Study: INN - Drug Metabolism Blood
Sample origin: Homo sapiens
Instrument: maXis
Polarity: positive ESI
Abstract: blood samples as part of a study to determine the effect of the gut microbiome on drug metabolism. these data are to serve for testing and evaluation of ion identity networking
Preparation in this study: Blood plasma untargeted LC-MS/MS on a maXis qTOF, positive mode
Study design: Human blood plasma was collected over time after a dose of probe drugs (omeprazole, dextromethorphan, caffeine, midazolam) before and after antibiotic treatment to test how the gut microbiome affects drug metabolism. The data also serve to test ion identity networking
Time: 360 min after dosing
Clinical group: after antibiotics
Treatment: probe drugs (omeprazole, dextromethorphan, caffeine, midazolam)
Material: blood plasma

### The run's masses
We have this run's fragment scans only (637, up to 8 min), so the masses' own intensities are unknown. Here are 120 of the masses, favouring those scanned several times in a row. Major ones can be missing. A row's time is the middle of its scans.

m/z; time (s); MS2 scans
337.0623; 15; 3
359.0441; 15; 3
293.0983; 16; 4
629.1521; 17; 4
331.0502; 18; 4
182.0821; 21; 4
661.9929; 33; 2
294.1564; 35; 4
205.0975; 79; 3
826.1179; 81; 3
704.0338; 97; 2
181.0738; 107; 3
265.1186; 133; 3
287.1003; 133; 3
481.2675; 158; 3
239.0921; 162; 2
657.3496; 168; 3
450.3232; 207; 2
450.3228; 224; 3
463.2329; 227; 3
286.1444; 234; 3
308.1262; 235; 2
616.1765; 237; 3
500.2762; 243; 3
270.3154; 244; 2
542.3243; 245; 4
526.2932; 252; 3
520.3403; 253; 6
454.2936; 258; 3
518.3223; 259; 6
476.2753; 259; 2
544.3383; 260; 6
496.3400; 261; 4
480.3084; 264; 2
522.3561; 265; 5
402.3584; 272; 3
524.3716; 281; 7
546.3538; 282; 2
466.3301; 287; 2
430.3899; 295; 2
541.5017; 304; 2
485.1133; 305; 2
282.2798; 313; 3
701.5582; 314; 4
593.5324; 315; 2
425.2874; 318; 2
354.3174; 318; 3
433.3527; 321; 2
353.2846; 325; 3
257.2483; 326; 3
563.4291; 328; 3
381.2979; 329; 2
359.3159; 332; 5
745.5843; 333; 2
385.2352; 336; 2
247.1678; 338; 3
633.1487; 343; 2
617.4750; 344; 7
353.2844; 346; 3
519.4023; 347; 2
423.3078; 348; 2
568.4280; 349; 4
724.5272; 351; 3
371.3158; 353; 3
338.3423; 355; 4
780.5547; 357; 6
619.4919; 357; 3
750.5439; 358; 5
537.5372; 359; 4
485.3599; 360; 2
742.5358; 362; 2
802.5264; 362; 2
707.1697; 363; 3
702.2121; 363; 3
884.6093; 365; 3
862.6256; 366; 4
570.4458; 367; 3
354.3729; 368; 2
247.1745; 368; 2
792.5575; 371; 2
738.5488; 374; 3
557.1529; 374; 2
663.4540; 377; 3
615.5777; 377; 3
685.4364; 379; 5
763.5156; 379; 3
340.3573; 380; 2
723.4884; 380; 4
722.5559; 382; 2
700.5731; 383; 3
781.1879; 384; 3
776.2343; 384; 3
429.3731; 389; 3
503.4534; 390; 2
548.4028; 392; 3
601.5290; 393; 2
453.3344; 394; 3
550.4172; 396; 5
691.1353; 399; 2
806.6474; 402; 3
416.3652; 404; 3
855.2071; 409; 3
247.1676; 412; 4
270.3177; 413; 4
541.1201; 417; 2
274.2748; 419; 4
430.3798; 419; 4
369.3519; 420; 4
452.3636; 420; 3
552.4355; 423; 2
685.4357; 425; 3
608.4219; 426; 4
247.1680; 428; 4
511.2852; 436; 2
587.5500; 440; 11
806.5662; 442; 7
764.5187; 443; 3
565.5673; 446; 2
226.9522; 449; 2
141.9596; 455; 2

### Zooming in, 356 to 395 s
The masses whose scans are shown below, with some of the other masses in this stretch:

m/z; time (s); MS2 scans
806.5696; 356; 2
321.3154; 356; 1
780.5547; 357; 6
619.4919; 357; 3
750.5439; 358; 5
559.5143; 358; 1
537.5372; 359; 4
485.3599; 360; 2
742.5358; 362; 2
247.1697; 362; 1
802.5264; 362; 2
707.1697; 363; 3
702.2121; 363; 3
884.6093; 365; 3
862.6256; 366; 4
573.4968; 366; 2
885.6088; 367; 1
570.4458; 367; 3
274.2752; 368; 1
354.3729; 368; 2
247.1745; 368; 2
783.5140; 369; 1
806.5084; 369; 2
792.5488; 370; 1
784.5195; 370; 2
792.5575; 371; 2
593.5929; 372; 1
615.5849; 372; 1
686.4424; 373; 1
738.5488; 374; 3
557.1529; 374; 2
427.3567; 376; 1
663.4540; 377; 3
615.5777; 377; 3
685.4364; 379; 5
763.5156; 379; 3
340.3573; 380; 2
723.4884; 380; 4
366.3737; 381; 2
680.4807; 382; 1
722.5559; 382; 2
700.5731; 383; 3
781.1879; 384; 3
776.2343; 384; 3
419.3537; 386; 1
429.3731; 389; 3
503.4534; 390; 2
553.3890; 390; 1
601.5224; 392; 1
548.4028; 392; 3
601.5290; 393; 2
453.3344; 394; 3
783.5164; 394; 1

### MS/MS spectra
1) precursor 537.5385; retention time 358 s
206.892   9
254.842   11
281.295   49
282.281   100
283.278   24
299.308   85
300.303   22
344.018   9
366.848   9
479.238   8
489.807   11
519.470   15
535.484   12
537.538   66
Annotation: [M+H]+ of C34H68N2O2; a weak lead is N-[2-(hexadecanoylamino)ethyl]hexadecanamide, CCCCCCCCCCCCCCCC(=O)NCCNC(=O)CCCCCCCCCCCCCCC or something close to it. Estimated probability 0.60. Class: Fatty Acyls. This scan alone may not settle the call.
Fragment ions:
m/z 537.538 precursor
m/z 299.308 C18H39N2O+
m/z 282.281 C18H36NO+

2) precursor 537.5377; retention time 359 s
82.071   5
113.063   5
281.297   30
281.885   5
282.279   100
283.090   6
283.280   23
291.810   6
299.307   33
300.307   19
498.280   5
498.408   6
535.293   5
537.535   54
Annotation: Tentative formulas, best first: C34H69N2O2+ 0.15.

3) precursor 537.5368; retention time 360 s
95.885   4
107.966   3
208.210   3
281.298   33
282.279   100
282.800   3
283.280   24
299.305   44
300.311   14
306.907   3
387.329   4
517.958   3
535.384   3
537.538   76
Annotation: Ion formula C34H69N2O2+; adduct and structure open. This scan alone may not settle the call.

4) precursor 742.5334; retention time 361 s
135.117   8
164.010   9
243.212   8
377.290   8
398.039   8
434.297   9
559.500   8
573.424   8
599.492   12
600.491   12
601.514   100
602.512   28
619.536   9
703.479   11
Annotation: Tentative formulas, best first: C39H78NNaO8P+ 0.19. Low-mass fragments fit 135.117 C10H15+.

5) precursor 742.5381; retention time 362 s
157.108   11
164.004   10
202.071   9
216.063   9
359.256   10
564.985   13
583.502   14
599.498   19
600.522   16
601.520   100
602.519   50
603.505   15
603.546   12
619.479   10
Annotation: [M+H]+ of PE 36:3, C41H76NO8P (rule-based lipid annotation). Only the total of carbons and double bonds is known.
Fragment ions:
m/z 602.519 C38H68NO4+
m/z 601.520 C39H69O4+
m/z 202.071 C8H12NO5+

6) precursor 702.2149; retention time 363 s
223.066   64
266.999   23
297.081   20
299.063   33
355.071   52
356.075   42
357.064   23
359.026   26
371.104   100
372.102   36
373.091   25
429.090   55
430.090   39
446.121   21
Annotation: Reads as siloxane background ion. This scan alone may not settle the call. Estimated probability 0.93.

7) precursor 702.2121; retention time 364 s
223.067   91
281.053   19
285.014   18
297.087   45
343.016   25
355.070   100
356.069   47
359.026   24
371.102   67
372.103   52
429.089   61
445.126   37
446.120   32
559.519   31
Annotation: Unknown.

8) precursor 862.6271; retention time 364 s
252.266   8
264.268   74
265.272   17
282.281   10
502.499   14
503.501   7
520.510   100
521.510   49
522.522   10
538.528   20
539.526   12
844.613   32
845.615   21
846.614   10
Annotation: Ion formula C46H88NO13+; adduct and structure open. This scan alone may not settle the call.

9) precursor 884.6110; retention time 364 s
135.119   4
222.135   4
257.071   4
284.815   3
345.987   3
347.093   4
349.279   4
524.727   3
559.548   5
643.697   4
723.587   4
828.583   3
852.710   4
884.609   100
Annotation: Ion formula C46H87NNaO13+; adduct and structure open. This ion alone may not settle the call.

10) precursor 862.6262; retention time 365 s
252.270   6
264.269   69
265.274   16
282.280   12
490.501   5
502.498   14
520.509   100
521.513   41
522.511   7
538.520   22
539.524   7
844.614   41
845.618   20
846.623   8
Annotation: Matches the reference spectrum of Hex2Cer 18:1;O2/16:0: C46H87NO13, ion [M+H]+. Double-bond positions are not determined. Class: dihexosylceramide.
Fragment ions:
m/z 538.520 C34H68NO3+
m/z 520.509 C34H66NO2+
m/z 490.501 C33H64NO+
m/z 282.280 C18H36NO+
m/z 264.269 C18H34N+
m/z 252.270 C17H34N+

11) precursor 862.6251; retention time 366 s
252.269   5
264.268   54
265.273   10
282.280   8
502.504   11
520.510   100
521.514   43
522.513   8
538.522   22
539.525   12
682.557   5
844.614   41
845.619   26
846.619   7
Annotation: [M+H]+ of Hex2Cer 18:1;O2/16:0, C46H87NO13; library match, given at the level the spectrum supports. Double-bond positions are not determined. Compound class: dihexosylceramide.
Fragment ions:
m/z 538.522 C34H68NO3+
m/z 520.510 C34H66NO2+
m/z 282.280 C18H36NO+
m/z 252.269 C17H34N+

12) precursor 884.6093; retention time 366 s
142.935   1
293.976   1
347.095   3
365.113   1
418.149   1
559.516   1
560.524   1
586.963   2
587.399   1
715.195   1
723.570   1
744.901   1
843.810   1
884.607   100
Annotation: Comes out with scan 10, and the two masses fit one molecule, C46H87NO13, as [M+H]+ there and [M+Na]+ here. The ion is then C46H87NNaO13+.

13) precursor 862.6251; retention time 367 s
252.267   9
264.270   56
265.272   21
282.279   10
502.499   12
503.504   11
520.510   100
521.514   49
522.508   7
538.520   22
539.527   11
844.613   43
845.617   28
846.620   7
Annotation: Tentatively the lipid Hex2Cer 34:1;O2 (C46H87NO13, [M+H]+). Estimated probability 0.60.
Fragment ions:
m/z 538.520 C34H68NO3+
m/z 520.510 C34H66NO2+
m/z 502.499 C34H64NO+
m/z 282.279 C18H36NO+
m/z 264.270 C18H34N+

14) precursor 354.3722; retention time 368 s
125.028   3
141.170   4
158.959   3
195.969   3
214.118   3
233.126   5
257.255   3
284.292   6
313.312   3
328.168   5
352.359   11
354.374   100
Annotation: Ion formula probably C23H48NO+. This scan alone may not settle the call.

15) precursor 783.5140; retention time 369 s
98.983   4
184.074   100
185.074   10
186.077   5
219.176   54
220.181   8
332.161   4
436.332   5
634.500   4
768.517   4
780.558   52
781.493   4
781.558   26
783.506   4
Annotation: Tentatively the lipid PS 32:1;O2 (C38H72NO12P, [M+NH4]+). Estimated probability 0.56.
Fragment ions:
m/z 219.176 C15H23O+
m/z 184.074 C5H15NO4P+

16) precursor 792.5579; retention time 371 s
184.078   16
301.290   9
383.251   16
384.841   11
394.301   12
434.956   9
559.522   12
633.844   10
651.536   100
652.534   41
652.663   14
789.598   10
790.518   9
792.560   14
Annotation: Ion formula probably C45H79NO8P+. This scan alone may not settle the call.

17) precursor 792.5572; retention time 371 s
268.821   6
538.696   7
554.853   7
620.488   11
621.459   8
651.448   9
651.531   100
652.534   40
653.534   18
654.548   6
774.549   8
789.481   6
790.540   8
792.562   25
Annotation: C45H79NO8P+; most likely C45H78NO8P as [M+H]+. No structure assigned. Estimated probability 0.83. Class: Glycerophospholipids. This scan alone may not settle the call.
Fragment ions:
m/z 792.562 precursor
m/z 774.549 C45H77NO7P+ (H2O lost)

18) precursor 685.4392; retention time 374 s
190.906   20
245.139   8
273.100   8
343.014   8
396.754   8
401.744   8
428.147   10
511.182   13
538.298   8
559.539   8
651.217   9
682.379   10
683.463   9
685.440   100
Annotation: Ion formula probably C42H63NaO4P+. This ion alone may not settle the call.

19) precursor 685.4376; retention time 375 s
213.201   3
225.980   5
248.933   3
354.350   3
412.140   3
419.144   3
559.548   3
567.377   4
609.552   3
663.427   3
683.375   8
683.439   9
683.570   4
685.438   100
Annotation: Ion formula C42H63NaO4P+; adduct and structure open. This ion alone may not settle the call.

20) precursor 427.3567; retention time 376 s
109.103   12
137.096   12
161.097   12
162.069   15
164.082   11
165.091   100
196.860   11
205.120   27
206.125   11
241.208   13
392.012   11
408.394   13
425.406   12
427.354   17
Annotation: C29H47O2+; most likely C29H46O2 as [M+H]+. No structure assigned. Estimated probability 0.74. Class: Prenol lipids.
Fragment ions:
m/z 427.354 precursor
m/z 165.091 C10H13O2+
m/z 162.069 C10H10O2+•
m/z 161.097 C11H13O+
m/z 137.096 C9H13O+
m/z 109.103 C8H13+
Ranked candidates for C29H46O2 [M+H]+:
Cc1c(C)c2c(c(C)c1O)CCC(C)(CCCC(C)CC=CC(C)C=CCC(C)C)O2 (0.10)
CC(C)=CCCC(C)=CCCC(C)CCCC1(C)CCc2c(C)c(O)c(C)c(C)c2O1 (0.09)
not listed (0.81)

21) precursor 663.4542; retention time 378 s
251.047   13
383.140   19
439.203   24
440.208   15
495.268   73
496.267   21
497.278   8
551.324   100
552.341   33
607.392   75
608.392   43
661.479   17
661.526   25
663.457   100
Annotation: Ion formula C42H64O4P+; adduct and structure open. This scan alone may not settle the call.

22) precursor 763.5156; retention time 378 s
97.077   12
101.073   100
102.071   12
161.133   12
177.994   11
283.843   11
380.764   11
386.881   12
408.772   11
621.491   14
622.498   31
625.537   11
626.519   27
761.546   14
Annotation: Neutral losses: C2H8NO4P to 622.498. Low-mass fragments fit 161.133 C12H17+, 97.077 C5H9N2+.

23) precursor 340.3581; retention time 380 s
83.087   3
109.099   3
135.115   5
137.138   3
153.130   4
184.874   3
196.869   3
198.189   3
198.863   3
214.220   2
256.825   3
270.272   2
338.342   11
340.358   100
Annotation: Ion formula probably C22H46NO+. This scan alone may not settle the call.

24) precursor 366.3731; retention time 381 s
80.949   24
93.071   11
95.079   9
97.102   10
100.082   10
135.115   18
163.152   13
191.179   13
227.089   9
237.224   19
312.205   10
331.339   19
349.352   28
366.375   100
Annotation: Ion formula probably C24H48NO+. This scan alone may not settle the call.

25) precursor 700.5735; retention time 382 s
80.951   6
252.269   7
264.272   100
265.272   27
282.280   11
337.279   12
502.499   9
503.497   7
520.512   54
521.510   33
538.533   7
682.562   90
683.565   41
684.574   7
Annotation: hexosylceramide; HexCer 18:1;O2/16:0; C40H77NO8; [M+H]+.
Fragment ions:
m/z 682.562 C40H76NO7+ (H2O lost)
m/z 521.510 C38H65+
m/z 520.512 C34H66NO2+
m/z 502.499 C34H64NO+
m/z 337.279 C24H35N+•
m/z 282.280 C18H36NO+
m/z 252.269 C17H34N+

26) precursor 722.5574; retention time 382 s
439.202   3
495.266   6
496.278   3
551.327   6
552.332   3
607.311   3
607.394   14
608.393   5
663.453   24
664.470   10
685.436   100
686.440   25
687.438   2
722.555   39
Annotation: Comes out with scan 25, and the two masses fit one molecule, C40H77NO8, as [M+H]+ there and [M+Na]+ here. The ion is then C40H77NNaO8+.

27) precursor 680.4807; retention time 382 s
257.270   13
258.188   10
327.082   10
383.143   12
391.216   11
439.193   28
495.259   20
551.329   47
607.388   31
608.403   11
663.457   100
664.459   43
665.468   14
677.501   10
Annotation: Tentatively Tris(2,4-di-tert-butylphenyl)phosphate, CC(C)(C)c1ccc(OP(=O)(Oc2ccc(C(C)(C)C)cc2C(C)(C)C)Oc2ccc(C(C)(C)C)cc2C(C)(C)C)c(C(C)(C)C)c1 (C42H63O4P, [M+NH4]+). Estimated probability 0.53.
Fragment ions:
m/z 663.457 C42H64O4P+ (NH3 lost)
m/z 608.403 C38H57O4P+•
m/z 551.329 C34H48O4P+
m/z 383.143 C22H24O4P+
Ranked candidates for C42H63O4P [M+NH4]+:
Tris(2,4-di-tert-butylphenyl)phosphate, CC(C)(C)c1ccc(OP(=O)(Oc2ccc(C(C)(C)C)cc2C(C)(C)C)Oc2ccc(C(C)(C)C)cc2C(C)(C)C)c(C(C)(C)C)c1 (0.53)
not listed (0.47)

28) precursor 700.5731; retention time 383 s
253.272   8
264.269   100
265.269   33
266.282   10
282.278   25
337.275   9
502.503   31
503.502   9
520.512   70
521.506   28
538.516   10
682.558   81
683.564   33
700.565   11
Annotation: Lipid: HexCer 18:1;O2/16:0 (C40H77NO8, [M+H]+).
Fragment ions:
m/z 520.512 C34H66NO2+
m/z 337.275 C21H37O3+
m/z 264.269 C18H34N+

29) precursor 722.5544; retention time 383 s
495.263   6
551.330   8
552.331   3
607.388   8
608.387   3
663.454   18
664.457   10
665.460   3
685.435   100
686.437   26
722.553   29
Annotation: Appears at about the same time as scan 25, and together they fit one molecule, C40H77NO8, as [M+H]+ there and [M+Na]+ here. The ion is then C40H77NNaO8+.

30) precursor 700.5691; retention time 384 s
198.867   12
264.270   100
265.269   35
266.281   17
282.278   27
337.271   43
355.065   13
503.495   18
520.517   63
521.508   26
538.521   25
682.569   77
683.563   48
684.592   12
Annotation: Fragments are those of a hexosylceramide. Mass fits HexCer 18:1;O2/16:0, C40H77NO8, as [M+H]+.
Fragment ions:
m/z 538.521 C34H68NO3+
m/z 264.270 C18H34N+

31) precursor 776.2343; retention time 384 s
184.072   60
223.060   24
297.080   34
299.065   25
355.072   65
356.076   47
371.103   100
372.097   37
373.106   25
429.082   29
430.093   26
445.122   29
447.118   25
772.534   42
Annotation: Not annotated.

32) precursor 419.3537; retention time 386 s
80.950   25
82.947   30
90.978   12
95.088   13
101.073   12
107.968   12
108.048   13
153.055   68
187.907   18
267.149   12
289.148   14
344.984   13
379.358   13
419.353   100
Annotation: Ion formula probably C27H47O3+. This scan alone may not settle the call.

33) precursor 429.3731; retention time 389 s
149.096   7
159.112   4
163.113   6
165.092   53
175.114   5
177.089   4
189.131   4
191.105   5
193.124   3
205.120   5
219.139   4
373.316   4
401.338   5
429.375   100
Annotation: Ion formula C29H49O2+; adduct and structure open. Estimated probability 0.99.
Fragment ions:
m/z 429.375 precursor
m/z 219.139 C14H19O2+
m/z 193.124 C12H17O2+
m/z 175.114 C12H15O+
m/z 165.092 C10H13O2+
m/z 163.113 C11H15O+
m/z 149.096 C10H13O+

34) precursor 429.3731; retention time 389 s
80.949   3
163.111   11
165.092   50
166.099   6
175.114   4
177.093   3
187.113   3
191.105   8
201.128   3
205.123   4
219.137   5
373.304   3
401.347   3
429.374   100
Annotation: Ion formula C29H49O2+; adduct and structure open. Estimated probability 0.99.
Fragment ions:
m/z 429.374 precursor
m/z 205.123 C13H17O2+
m/z 201.128 C14H17O+
m/z 187.113 C13H15O+
m/z 177.093 C11H13O2+
m/z 166.099 C10H14O2+•
m/z 165.092 C10H13O2+

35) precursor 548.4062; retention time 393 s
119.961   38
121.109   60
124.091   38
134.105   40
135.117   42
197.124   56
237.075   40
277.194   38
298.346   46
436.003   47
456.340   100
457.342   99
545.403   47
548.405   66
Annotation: Low-mass fragments fit 135.117 C10H15+.

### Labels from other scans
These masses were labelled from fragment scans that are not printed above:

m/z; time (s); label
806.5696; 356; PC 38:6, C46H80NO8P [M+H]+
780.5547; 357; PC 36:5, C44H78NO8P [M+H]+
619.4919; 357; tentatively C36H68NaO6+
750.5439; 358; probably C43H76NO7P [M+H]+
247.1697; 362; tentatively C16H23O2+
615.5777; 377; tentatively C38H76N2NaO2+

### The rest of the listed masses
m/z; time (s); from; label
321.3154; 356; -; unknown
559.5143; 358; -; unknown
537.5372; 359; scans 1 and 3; tentatively N-[2-(hexadecanoylamino)ethyl]hexadecanamide or an isomer, C34H68N2O2 [M+H]+, usually a lab contaminant
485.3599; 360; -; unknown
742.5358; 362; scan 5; PE 36:3, C41H76NO8P [M+H]+
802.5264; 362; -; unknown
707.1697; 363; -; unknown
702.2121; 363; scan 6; probably a siloxane background ion
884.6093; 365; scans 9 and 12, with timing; probably [M+Na]+ of the molecule that gives 862.6256 (putatively Hex2Cer 18:1;O2/16:0)
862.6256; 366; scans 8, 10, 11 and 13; putatively Hex2Cer 18:1;O2/16:0, C46H87NO13 [M+H]+
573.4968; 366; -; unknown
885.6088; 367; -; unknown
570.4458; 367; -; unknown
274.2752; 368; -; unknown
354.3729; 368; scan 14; tentatively C23H48NO+
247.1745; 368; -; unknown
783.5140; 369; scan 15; tentatively PS 32:1;O2, C38H72NO12P [M+NH4]+
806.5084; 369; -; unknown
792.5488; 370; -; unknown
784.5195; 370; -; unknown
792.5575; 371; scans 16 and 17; probably C45H78NO8P [M+H]+
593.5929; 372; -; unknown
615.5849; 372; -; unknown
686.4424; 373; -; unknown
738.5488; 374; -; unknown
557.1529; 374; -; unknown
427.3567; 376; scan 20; probably C29H46O2 [M+H]+
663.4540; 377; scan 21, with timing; probably [M+H]+ of the molecule that gives 680.4807 (tentatively Tris(2,4-di-tert-butylphenyl)phosphate), usually a lab contaminant
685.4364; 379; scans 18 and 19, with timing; probably [M+Na]+ of the molecule that gives 680.4807 (tentatively Tris(2,4-di-tert-butylphenyl)phosphate), usually a lab contaminant
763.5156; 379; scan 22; unknown
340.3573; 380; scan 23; tentatively C22H46NO+
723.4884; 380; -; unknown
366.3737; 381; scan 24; tentatively C24H48NO+
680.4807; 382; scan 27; tentatively Tris(2,4-di-tert-butylphenyl)phosphate, C42H63O4P [M+NH4]+, usually a lab contaminant
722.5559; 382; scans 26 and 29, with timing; probably [M+Na]+ of the molecule that gives 700.5731 (HexCer 18:1;O2/16:0)
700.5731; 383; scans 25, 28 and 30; HexCer 18:1;O2/16:0, C40H77NO8 [M+H]+
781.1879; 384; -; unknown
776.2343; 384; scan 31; unknown
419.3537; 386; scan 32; tentatively C27H47O3+
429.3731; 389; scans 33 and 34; C29H49O2+
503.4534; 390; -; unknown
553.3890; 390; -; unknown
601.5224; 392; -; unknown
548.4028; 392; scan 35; unknown
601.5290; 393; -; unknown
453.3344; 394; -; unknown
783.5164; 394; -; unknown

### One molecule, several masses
- At 366 s, 2 masses probably come from one molecule, putatively Hex2Cer 18:1;O2/16:0 (C46H87NO13): 862.6256 [M+H]+ and 884.6093 [M+Na]+.
- At 382 s, 3 masses probably come from one molecule, tentatively Tris(2,4-di-tert-butylphenyl)phosphate (C42H63O4P), usually a lab contaminant: 680.4807 [M+NH4]+, 663.4540 [M+H]+ and 685.4364 [M+Na]+.
- At 383 s, 2 masses probably come from one molecule, HexCer 18:1;O2/16:0 (C40H77NO8): 700.5731 [M+H]+ and 722.5559 [M+Na]+.